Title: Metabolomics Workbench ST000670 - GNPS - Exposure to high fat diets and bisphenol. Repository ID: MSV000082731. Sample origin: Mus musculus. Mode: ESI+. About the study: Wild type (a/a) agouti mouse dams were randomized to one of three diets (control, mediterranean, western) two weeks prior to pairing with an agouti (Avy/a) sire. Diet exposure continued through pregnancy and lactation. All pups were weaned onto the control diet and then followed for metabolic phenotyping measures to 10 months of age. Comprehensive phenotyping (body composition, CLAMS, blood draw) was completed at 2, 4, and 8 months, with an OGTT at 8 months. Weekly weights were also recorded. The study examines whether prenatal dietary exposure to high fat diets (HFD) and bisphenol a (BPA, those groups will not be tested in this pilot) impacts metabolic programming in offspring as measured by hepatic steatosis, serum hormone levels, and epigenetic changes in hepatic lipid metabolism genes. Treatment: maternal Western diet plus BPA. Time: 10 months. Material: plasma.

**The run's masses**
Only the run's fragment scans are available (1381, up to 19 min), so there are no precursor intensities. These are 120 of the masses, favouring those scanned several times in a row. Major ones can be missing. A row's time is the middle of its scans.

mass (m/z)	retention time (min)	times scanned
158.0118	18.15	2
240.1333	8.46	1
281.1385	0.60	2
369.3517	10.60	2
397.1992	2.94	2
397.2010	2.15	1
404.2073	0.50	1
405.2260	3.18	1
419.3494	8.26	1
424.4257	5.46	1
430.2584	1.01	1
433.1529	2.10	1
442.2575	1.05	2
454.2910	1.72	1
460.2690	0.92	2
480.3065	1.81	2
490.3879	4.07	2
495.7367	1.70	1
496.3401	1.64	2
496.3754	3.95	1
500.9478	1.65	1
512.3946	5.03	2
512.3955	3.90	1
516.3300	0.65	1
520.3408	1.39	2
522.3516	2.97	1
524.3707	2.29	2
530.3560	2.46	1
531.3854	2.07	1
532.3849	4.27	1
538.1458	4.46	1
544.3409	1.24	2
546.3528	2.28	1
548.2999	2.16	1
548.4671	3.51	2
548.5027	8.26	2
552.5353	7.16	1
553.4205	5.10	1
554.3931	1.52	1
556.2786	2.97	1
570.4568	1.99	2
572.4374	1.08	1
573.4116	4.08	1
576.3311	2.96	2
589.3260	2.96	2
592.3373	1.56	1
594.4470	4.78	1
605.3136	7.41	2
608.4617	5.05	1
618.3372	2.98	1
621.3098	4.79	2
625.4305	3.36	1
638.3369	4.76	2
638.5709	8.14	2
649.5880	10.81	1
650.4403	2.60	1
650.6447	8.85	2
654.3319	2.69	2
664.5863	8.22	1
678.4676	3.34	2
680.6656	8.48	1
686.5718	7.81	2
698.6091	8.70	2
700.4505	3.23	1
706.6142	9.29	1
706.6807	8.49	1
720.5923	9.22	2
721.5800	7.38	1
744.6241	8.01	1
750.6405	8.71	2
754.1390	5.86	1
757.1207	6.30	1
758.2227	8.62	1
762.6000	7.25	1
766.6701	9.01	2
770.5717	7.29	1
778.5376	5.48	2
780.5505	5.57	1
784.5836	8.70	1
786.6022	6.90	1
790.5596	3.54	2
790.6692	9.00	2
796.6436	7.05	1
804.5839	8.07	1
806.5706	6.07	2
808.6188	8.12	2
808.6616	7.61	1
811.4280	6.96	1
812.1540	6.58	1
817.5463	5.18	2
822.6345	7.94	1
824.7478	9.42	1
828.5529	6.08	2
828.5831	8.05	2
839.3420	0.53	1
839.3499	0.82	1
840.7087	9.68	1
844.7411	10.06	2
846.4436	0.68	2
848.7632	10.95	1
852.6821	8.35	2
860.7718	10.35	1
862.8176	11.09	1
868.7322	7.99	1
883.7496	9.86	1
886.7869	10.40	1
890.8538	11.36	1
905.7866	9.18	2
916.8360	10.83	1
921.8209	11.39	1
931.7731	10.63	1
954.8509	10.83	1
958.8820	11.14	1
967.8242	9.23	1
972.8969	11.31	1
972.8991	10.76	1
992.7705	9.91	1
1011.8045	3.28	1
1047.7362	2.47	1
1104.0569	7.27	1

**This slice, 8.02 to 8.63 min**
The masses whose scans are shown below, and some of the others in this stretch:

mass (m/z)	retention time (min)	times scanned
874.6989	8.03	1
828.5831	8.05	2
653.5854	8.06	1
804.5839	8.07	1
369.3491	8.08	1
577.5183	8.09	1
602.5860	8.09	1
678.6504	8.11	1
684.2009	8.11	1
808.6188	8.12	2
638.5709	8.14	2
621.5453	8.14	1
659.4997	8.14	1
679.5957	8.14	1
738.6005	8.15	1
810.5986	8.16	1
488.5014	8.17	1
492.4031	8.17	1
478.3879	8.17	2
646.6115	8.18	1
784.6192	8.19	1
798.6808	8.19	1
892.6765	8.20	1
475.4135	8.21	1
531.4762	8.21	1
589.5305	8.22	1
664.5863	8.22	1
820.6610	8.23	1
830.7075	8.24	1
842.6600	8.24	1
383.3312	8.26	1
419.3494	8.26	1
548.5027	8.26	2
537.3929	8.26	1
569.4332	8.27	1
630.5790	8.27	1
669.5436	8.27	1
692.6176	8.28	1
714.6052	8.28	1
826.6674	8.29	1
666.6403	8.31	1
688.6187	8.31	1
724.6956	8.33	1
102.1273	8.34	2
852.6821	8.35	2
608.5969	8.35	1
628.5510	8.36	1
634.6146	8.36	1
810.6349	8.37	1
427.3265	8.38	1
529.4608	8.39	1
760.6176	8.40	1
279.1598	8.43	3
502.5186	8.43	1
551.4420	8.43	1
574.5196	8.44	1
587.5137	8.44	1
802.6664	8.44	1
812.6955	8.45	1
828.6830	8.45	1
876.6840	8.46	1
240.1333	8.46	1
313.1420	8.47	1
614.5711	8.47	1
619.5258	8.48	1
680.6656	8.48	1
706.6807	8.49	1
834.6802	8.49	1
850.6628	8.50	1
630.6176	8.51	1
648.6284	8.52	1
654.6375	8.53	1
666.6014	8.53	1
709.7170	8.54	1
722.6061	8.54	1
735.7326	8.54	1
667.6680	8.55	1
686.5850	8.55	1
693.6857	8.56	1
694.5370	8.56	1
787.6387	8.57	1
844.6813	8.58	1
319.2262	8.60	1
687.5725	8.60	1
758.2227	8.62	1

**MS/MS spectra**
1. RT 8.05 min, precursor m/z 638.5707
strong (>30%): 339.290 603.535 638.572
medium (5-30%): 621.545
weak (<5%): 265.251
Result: [M+NH4]+ of DG 18:1_18:1, C39H72O5 (rule-based lipid annotation).
Peak formulas, by exact mass:
- m/z 339.290 C21H39O3+
- m/z 603.535 C39H71O4+ (H2O + NH3 lost)
- m/z 621.545 C39H73O5+ (NH3 lost)
- m/z 638.572 C39H76NO5+ precursor

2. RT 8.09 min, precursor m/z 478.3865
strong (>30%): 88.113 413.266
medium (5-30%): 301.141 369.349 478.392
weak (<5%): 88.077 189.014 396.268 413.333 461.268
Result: Tentative composition C29H52NO4+. This scan alone may not settle the call. Some main peaks are unassigned, so the spectrum may be mixed.

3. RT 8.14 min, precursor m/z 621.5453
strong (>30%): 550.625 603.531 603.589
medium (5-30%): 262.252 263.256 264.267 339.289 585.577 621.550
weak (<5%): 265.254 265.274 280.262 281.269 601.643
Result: Comes out with scan 1, and together they fit one molecule, C39H72O5, as [M+NH4]+ there and [M+H]+ here. That would make the ion C39H73O5+.

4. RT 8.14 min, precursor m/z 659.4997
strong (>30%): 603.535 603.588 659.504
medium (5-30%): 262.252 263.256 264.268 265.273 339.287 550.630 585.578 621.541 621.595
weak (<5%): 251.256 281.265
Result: Elutes with scan 1, and together they fit one molecule, C39H72O5, as [M+NH4]+ there and [M+K]+ here. So this ion is probably C39H72KO5+.

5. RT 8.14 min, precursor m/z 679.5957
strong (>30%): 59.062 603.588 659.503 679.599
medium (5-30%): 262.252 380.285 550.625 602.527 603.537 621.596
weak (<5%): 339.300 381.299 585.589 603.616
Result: Reads as inorganic or metal-containing ion. This scan alone may not settle the call. (p = 0.77)

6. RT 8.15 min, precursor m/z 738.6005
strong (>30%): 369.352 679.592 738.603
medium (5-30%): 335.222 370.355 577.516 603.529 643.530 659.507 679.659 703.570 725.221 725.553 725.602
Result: Tentative composition C47H80NO5+. (p = 0.85).
Peak formulas, by exact mass:
- m/z 335.222 C20H31O4+
- m/z 369.352 C27H45+
- m/z 577.516 C37H69O4+ (C10H11NO lost)
- m/z 643.530 C41H71O5+ (C6H9N lost)
- m/z 703.570 C47H75O4+ (H2O + NH3 lost)
- m/z 738.603 C47H80NO5+ precursor

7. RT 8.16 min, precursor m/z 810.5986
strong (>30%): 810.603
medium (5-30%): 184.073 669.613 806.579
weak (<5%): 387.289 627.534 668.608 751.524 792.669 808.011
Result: Likely formula C46H84NO8P ([M+H]+, ion C46H85NO8P+). (p = 0.91). Class: Glycerophospholipids.
Peak formulas, by exact mass:
- m/z 184.073 C5H15NO4P+
- m/z 387.289 C25H39O3+
- m/z 627.534 C41H71O4+ (C5H14NO4P lost)
- m/z 751.524 C43H76O8P+ (C3H9N lost)
- m/z 810.603 C46H85NO8P+ precursor

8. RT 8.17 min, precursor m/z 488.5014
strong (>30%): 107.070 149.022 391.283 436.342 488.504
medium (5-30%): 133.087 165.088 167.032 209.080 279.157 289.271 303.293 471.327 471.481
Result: Tentative composition C30H66NO3+. This scan alone may not settle the call. Some main peaks are unassigned, so the spectrum may be mixed.

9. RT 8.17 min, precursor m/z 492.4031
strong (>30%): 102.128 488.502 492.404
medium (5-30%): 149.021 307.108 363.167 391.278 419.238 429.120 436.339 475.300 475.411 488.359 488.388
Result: Tentative composition C30H54NO4+. This scan alone may not settle the call. Some main peaks are unassigned, so the spectrum may be mixed.

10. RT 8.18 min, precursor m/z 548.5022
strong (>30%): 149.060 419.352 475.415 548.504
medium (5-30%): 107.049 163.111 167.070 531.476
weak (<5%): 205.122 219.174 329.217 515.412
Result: [M+NH4]+ of C35H62O3; probably Irganox 1076, CCCCCCCCCCCCCCCCCCOC(=O)CCc1cc(C(C)(C)C)c(O)c(C(C)(C)C)c1 or a near isomer. (p = 0.77).
Peak formulas, by exact mass:
- m/z 107.049 C7H7O+
- m/z 149.060 C9H9O2+
- m/z 163.111 C11H15O+
- m/z 167.070 C9H11O3+
- m/z 419.352 C27H47O3+ (C8H19N lost)
- m/z 475.415 C31H55O3+ (C4H11N lost)
- m/z 531.476 C35H63O3+ (NH3 lost)
- m/z 548.504 C35H66NO3+ precursor

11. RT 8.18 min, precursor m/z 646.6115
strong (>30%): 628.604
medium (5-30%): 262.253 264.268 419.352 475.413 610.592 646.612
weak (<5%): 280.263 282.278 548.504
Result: Likely formula C42H79NO3 ([M+H]+, ion C42H80NO3+). (p = 0.99). Class: Sphingolipids.
Peak formulas, by exact mass:
- m/z 262.253 C18H32N+
- m/z 264.268 C18H34N+
- m/z 419.352 C27H47O3+
- m/z 475.413 C31H55O3+ (C11H25N lost)
- m/z 548.504 C35H66NO3+ (C7H14 lost)
- m/z 610.592 C42H76NO+ (2 H2O lost)
- m/z 628.604 C42H78NO2+ (H2O lost)
- m/z 646.612 C42H80NO3+ precursor

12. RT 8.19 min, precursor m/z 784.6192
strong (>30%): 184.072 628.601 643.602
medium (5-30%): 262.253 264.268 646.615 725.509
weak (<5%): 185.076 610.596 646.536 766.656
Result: Tentative composition C45H87NO7P+. (p = 0.73).
Peak formulas, by exact mass:
- m/z 184.072 C5H15NO4P+
- m/z 262.253 C18H32N+
- m/z 264.268 C18H34N+
- m/z 610.596 C42H76NO+
- m/z 628.601 C42H78NO2+ (C3H9O5P lost)
- m/z 643.602 C43H79O3+ (C2H8NO4P lost)
- m/z 646.615 C42H80NO3+ (C3H7O4P lost)

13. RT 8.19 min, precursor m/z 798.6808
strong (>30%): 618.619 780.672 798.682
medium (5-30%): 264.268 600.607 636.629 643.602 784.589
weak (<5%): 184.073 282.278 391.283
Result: Ion formula C47H92NO8+; adduct and structure open. (p = 1.00).
Peak formulas, by exact mass:
- m/z 264.268 C18H34N+
- m/z 600.607 C41H78NO+ (C6H14O7 lost)
- m/z 618.619 C41H80NO2+ (C6H12O6 lost)
- m/z 636.629 C41H82NO3+ (C6H10O5 lost)
- m/z 780.672 C47H90NO7+ (H2O lost)
- m/z 798.682 C47H92NO8+ precursor

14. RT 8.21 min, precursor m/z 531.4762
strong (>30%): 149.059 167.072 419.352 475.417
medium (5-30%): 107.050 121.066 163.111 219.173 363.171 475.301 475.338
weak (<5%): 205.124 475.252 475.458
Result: Comes out with scan 10, and together they fit one molecule, C35H62O3, as [M+NH4]+ there and [M+H]+ here. [M+H]+ of C35H62O3; probably Irganox 1076, CCCCCCCCCCCCCCCCCCOC(=O)CCc1cc(C(C)(C)C)c(O)c(C(C)(C)C)c1 or a near isomer. (p = 0.76).
Peak formulas, by exact mass:
- m/z 107.050 C7H7O+
- m/z 121.066 C8H9O+
- m/z 149.059 C9H9O2+
- m/z 163.111 C11H15O+
- m/z 167.072 C9H11O3+
- m/z 219.173 C15H23O+
- m/z 419.352 C27H47O3+ (C8H16 lost)
- m/z 475.417 C31H55O3+ (C4H8 lost)

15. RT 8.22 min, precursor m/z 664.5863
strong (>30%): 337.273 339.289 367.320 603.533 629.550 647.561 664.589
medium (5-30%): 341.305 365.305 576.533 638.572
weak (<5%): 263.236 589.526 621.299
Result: DG 38:3, C41H74O5, [M+NH4]+; diacylglycerol by its class-specific fragments.
Peak formulas, by exact mass:
- m/z 337.273 C21H37O3+
- m/z 339.289 C21H39O3+
- m/z 341.305 C21H41O3+
- m/z 365.305 C23H41O3+
- m/z 367.320 C23H43O3+
- m/z 576.533 C37H70NO3+ (C4H8O2 lost)
- m/z 603.533 C39H71O4+ (C2H7NO lost)
- m/z 629.550 C41H73O4+ (H2O + NH3 lost)
- m/z 638.572 C39H76NO5+ (C2H2 lost)
- m/z 647.561 C41H75O5+ (NH3 lost)
- m/z 664.589 C41H78NO5+ precursor

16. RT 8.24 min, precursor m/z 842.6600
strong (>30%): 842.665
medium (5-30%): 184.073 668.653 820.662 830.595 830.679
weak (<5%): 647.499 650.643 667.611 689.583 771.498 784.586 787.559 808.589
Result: [M+H]+ of PC 40:2, C48H92NO8P (rule-based lipid annotation). Sum composition; the individual chains are not resolved.
Peak formulas, by exact mass:
- m/z 184.073 C5H15NO4P+
- m/z 647.499 C36H72O7P+ (C12H21NO lost)
- m/z 650.643 C42H84NO3+ (C6H9O5P lost)
- m/z 668.653 C42H86NO4+ (C6H7O4P lost)
- m/z 842.665 C48H93NO8P+ precursor

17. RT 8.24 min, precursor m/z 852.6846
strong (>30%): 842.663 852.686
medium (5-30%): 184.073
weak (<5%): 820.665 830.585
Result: Tentative composition C48H95NNaO9+. This ion alone may not settle the call.

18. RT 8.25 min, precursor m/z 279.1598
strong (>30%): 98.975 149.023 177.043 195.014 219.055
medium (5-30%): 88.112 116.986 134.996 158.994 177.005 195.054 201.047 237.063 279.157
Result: Likely formula C16H22O4 ([M+H]+, ion C16H23O4+). Some main peaks are unassigned, so the spectrum may be mixed.

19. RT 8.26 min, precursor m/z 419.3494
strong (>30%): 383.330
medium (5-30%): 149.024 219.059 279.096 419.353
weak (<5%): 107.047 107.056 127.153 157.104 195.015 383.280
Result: Likely formula C27H46O3 ([M+H]+, ion C27H47O3+). This scan alone may not settle the call. (p = 0.80).
Peak formulas, by exact mass:
- m/z 383.330 C27H43O+ (2 H2O lost)
- m/z 419.353 C27H47O3+ precursor
Possible structures for C27H46O3 [M+H]+ (probability):
- octadecyl 3-(4-hydroxyphenyl)propanoate, CCCCCCCCCCCCCCCCCCOC(=O)CCc1ccc(O)cc1 0.24
- other 0.76

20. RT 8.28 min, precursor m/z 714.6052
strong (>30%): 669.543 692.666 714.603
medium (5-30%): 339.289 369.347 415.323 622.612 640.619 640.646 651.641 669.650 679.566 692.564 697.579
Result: Likely formula C45H76O5 ([M+NH4]+, ion C45H80NO5+). (p = 0.74). Class: Glycerolipids. This scan alone may not settle the call.
Peak formulas, by exact mass:
- m/z 339.289 C21H39O3+
- m/z 415.323 C27H43O3+
- m/z 669.543 C43H73O5+ (C2H7N lost)
- m/z 679.566 C45H75O4+ (H2O + NH3 lost)
- m/z 697.579 C45H77O5+ (NH3 lost)
- m/z 714.603 C45H80NO5+ precursor

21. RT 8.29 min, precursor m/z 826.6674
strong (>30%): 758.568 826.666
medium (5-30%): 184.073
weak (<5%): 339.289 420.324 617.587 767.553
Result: Tentative composition C48H93NO7P+.

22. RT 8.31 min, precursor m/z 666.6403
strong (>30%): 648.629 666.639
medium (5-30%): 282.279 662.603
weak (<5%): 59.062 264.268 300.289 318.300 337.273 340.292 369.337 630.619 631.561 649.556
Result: [M+H]+ of Cer 42:1;O3, C42H83NO4. (p = 0.92).
Peak formulas, by exact mass:
- m/z 264.268 C18H34N+
- m/z 282.279 C18H36NO+
- m/z 300.289 C18H38NO2+
- m/z 318.300 C18H40NO3+
- m/z 337.273 C21H37O3+
- m/z 369.337 C23H45O3+
- m/z 630.619 C42H80NO2+ (2 H2O lost)
- m/z 648.629 C42H82NO3+ (H2O lost)
- m/z 666.639 C42H84NO4+ precursor

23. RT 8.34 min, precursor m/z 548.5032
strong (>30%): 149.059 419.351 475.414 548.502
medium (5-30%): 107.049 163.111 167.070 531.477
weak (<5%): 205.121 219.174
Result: [M+NH4]+ of C35H62O3; probably Irganox 1076, CCCCCCCCCCCCCCCCCCOC(=O)CCc1cc(C(C)(C)C)c(O)c(C(C)(C)C)c1 or a near isomer. (p = 0.77).
Peak formulas, by exact mass:
- m/z 107.049 C7H7O+
- m/z 149.059 C9H9O2+
- m/z 163.111 C11H15O+
- m/z 167.070 C9H11O3+
- m/z 419.351 C27H47O3+ (C8H19N lost)
- m/z 475.414 C31H55O3+ (C4H11N lost)
- m/z 531.477 C35H63O3+ (NH3 lost)
- m/z 548.502 C35H66NO3+ precursor

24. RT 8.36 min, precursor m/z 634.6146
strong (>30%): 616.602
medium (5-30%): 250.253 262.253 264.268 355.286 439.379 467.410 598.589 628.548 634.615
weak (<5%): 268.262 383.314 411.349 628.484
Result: Likely formula C41H79NO3 ([M+H]+, ion C41H80NO3+). (p = 0.95).
Peak formulas, by exact mass:
- m/z 250.253 C17H32N+
- m/z 262.253 C18H32N+
- m/z 264.268 C18H34N+
- m/z 598.589 C41H76NO+ (2 H2O lost)
- m/z 616.602 C41H78NO2+ (H2O lost)
- m/z 634.615 C41H80NO3+ precursor

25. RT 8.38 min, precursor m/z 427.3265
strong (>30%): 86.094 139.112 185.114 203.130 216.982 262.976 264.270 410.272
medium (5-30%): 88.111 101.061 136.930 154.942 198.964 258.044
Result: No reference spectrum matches. No confident formula. Small ions: 101.061 C5H9O2+, 88.111 C5H14N+.

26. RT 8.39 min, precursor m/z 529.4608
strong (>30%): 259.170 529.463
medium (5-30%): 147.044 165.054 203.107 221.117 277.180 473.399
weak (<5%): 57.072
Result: Tentatively CCCCCCCCCCCCCCCCCCOC(=O)C=Cc1cc(C(C)(C)C)c(O)c(C(C)(C)C)c1 or a related isomer (C35H60O3, [M+H]+). (p = 0.69). Class: Fatty Acyls.
Peak formulas, by exact mass:
- m/z 147.044 C9H7O2+
- m/z 165.054 C9H9O3+
- m/z 203.107 C13H15O2+
- m/z 221.117 C13H17O3+
- m/z 259.170 C17H23O2+
- m/z 277.180 C17H25O3+
- m/z 473.399 C31H53O3+ (C4H8 lost)
- m/z 529.463 C35H61O3+ precursor

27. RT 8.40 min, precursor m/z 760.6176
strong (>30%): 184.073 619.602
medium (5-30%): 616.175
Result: Ion formula C43H87NO7P+; adduct and structure open. (p = 0.96). Class: Glycerophospholipids.
Peak formulas, by exact mass:
- m/z 184.073 C5H15NO4P+
- m/z 619.602 C41H79O3+ (C2H8NO4P lost)

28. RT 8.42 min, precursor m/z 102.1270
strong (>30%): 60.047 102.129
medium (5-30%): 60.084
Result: Tentative composition C6H16N+.

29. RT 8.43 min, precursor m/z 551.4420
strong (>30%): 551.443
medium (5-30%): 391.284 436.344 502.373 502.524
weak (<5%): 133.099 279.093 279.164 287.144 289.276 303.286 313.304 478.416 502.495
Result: Elutes with scan 26, and the two masses fit one molecule, C35H60O3, as [M+H]+ there and [M+Na]+ here. The ion is then C35H60NaO3+.

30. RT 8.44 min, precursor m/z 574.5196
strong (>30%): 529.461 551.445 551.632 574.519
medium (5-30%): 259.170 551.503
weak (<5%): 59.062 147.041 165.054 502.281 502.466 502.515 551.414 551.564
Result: Ion formula C37H68NO3+; adduct and structure open. This scan alone may not settle the call. Some main peaks are unassigned, so the spectrum may be mixed.

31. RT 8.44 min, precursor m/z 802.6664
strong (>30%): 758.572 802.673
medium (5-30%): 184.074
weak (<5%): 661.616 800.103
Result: Tentative composition C46H93NO7P+.

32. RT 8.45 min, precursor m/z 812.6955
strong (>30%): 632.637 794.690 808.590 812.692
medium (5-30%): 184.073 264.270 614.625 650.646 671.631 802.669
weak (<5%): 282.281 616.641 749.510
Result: Likely formula C48H93NO8 ([M+H]+, ion C48H94NO8+). (p = 0.98). Class: Sphingolipids.
Peak formulas, by exact mass:
- m/z 264.270 C18H34N+
- m/z 614.625 C42H80NO+ (C6H14O7 lost)
- m/z 632.637 C42H82NO2+ (C6H12O6 lost)
- m/z 650.646 C42H84NO3+ (C6H10O5 lost)
- m/z 671.631 C45H83O3+
- m/z 794.690 C48H92NO7+ (H2O lost)
- m/z 812.692 C48H94NO8+ precursor

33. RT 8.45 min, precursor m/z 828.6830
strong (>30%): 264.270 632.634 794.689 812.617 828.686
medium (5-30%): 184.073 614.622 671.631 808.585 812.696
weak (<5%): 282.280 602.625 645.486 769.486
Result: Tentative composition C48H95NO7P+. This scan alone may not settle the call.

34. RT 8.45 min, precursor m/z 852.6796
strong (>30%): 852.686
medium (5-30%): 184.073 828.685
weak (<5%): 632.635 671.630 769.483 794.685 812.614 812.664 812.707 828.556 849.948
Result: [M+H]+ of PC O-42:4, C50H94NO7P (rule-based lipid annotation).
Peak formulas, by exact mass:
- m/z 184.073 C5H15NO4P+
- m/z 632.635 C42H82NO2+
- m/z 852.686 C50H95NO7P+ precursor

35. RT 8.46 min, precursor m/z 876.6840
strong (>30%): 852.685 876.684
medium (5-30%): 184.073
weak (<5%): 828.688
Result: Tentative composition C52H95NO7P+.

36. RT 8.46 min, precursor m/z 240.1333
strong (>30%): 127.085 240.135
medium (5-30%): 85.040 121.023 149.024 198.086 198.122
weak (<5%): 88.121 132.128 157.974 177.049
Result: Tentative composition C11H18N3O3+. (p = 0.59).
Peak formulas, by exact mass:
- m/z 85.040 C3H5N2O+ (C8H13NO2 lost)
- m/z 127.085 C6H11N2O+ (C5H7NO2 lost)
- m/z 198.086 C8H12N3O3+ (C3H6 lost)
- m/z 240.135 C11H18N3O3+ precursor

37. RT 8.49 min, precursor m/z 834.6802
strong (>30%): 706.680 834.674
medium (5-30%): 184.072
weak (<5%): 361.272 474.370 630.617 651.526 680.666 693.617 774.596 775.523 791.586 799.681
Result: Elutes with scan 32, and together they fit one molecule, C48H93NO8, as [M+H]+ there and [M+Na]+ here. [M+Na]+ of HexCer 42:1;O2, C48H93NO8. This ion alone may not settle the call. (p = 0.93)

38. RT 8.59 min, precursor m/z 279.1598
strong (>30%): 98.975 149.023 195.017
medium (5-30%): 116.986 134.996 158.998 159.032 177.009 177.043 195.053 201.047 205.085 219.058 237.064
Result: Likely formula C16H22O4 ([M+H]+, ion C16H23O4+). Some main peaks are unassigned, so the spectrum may be mixed.

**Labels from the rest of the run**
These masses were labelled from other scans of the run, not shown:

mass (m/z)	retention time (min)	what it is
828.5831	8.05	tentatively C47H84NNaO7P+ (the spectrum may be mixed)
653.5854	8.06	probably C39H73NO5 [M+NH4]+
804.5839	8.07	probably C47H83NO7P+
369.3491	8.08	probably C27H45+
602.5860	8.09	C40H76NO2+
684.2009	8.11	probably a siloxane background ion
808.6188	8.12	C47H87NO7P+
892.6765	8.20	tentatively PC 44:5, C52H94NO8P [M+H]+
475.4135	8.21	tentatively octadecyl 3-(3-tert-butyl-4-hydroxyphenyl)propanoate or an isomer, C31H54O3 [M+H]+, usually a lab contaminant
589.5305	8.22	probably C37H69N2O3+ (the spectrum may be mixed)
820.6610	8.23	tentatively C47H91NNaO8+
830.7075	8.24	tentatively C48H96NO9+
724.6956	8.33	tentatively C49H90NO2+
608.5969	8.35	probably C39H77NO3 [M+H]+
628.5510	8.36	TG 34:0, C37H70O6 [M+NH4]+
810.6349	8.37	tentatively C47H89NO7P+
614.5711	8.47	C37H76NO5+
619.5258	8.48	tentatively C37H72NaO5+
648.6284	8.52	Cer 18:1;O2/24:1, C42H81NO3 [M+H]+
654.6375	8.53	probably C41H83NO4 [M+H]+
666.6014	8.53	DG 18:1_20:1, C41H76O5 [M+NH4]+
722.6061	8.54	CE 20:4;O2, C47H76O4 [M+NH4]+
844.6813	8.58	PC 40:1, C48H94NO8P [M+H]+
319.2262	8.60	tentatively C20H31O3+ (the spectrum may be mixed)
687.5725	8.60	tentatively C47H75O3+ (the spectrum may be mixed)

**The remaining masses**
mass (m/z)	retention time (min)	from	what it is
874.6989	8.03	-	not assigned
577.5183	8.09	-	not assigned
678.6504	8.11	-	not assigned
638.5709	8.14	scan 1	DG 18:1_18:1, C39H72O5 [M+NH4]+
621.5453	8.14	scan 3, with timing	probably [M+H]+ of the molecule that gives 638.5709 (DG 18:1_18:1)
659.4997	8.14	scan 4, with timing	probably [M+K]+ of the molecule that gives 638.5709 (DG 18:1_18:1)
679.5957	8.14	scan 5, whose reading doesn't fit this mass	not assigned
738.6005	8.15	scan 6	tentatively C47H80NO5+
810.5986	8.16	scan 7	probably C46H84NO8P [M+H]+
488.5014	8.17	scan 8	tentatively C30H66NO3+ (the spectrum may be mixed)
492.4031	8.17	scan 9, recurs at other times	tentatively C30H54NO4+ (the spectrum may be mixed) (perhaps background, or a peak's tail)
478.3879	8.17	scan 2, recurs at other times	tentatively C29H52NO4+ (the spectrum may be mixed) (perhaps background, or a peak's tail)
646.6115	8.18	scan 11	probably C42H79NO3 [M+H]+
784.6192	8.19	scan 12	tentatively C45H87NO7P+
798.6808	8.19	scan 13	C47H92NO8+
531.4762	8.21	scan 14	likely Irganox 1076 or an isomer, C35H62O3 [M+H]+, usually a lab contaminant
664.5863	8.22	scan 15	DG 38:3, C41H74O5 [M+NH4]+
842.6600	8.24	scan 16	PC 40:2, C48H92NO8P [M+H]+
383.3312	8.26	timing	probably [M+H-2H2O]+ of the molecule that gives 419.3494 (C27H46O3)
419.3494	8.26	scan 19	probably C27H46O3 [M+H]+
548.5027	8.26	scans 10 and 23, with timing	probably [M+NH4]+ of the molecule that gives 531.4762 (likely Irganox 1076 or an isomer), usually a lab contaminant
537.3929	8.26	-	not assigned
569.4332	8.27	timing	probably [M+K]+ of the molecule that gives 531.4762 (likely Irganox 1076 or an isomer), usually a lab contaminant
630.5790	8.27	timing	probably [M+Na]+ of the molecule that gives 608.5969 (C39H77NO3)
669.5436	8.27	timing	probably [M+Na]+ of the molecule that gives 664.5863 (DG 38:3)
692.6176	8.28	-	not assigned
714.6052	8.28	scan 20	probably C45H76O5 [M+NH4]+
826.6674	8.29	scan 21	tentatively C48H93NO7P+
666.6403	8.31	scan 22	Cer 42:1;O3, C42H83NO4 [M+H]+
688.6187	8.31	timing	probably [M+Na]+ of the molecule that gives 666.6403 (Cer 42:1;O3)
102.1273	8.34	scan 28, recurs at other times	tentatively C6H16N+ (perhaps background, or a peak's tail)
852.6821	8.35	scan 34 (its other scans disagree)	PC O-42:4, C50H94NO7P [M+H]+
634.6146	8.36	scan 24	probably C41H79NO3 [M+H]+
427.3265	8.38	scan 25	not assigned
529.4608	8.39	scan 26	tentatively CCCCCCCCCCCCCCCCCCOC(=O)C=Cc1cc(C(C)(C)C)c(O)c(C(C)(C)C)c1 or an isomer, C35H60O3 [M+H]+, usually a lab contaminant
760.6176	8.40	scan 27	C43H87NO7P+
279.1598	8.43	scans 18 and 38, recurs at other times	probably C16H22O4 [M+H]+ (the spectrum may be mixed) (perhaps background, or a peak's tail)
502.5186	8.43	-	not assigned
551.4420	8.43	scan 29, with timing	probably [M+Na]+ of the molecule that gives 529.4608 (C35H60O3), usually a lab contaminant
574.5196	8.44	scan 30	probably C37H68NO3+ (the spectrum may be mixed)
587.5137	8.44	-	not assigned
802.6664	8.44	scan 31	tentatively C46H93NO7P+
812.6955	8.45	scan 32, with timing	probably [M+H]+ of the molecule that gives 834.6802 (likely HexCer 42:1;O2)
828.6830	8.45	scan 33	tentatively C48H95NO7P+
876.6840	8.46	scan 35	tentatively C52H95NO7P+
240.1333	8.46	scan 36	tentatively C11H18N3O3+
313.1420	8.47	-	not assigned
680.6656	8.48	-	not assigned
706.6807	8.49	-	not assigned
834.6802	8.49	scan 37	likely HexCer 42:1;O2, C48H93NO8 [M+Na]+
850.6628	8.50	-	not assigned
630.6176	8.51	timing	probably [M+H-H2O]+ of the molecule that gives 648.6284 (Cer 18:1;O2/24:1)
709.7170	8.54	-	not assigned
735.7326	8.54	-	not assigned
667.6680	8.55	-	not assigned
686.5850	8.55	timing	probably [M+K]+ of the molecule that gives 648.6284 (Cer 18:1;O2/24:1)
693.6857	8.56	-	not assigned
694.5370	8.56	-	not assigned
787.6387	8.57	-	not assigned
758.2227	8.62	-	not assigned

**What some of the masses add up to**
- At 8.14 min, 3 masses probably come from one molecule, DG 18:1_18:1 (C39H72O5): 638.5709 [M+NH4]+, 621.5453 [M+H]+ and 659.4997 [M+K]+.
- At 8.21 min, 3 masses probably come from one molecule, likely Irganox 1076 or an isomer (C35H62O3), usually a lab contaminant: 531.4762 [M+H]+, 548.5027 [M+NH4]+ and 569.4332 [M+K]+.
- At 8.22 min, 2 masses probably come from one molecule, DG 38:3 (C41H74O5): 664.5863 [M+NH4]+ and 669.5436 [M+Na]+.
- At 8.26 min, 2 masses probably come from one molecule, C27H46O3: 419.3494 [M+H]+ and 383.3312 [M+H-2H2O]+.
- At 8.31 min, 2 masses probably come from one molecule, Cer 42:1;O3 (C42H83NO4): 666.6403 [M+H]+ and 688.6187 [M+Na]+.
- At 8.35 min, 2 masses probably come from one molecule, C39H77NO3: 608.5969 [M+H]+ and 630.5790 [M+Na]+.
- At 8.39 min, 2 masses probably come from one molecule, tentatively CCCCCCCCCCCCCCCCCCOC(=O)C=Cc1cc(C(C)(C)C)c(O)c(C(C)(C)C)c1 or an isomer (C35H60O3), usually a lab contaminant: 529.4608 [M+H]+ and 551.4420 [M+Na]+.
- At 8.49 min, 2 masses probably come from one molecule, likely HexCer 42:1;O2 (C48H93NO8): 834.6802 [M+Na]+ and 812.6955 [M+H]+.
- At 8.52 min, 3 masses probably come from one molecule, Cer 18:1;O2/24:1 (C42H81NO3): 648.6284 [M+H]+, 686.5850 [M+K]+ and 630.6176 [M+H-H2O]+.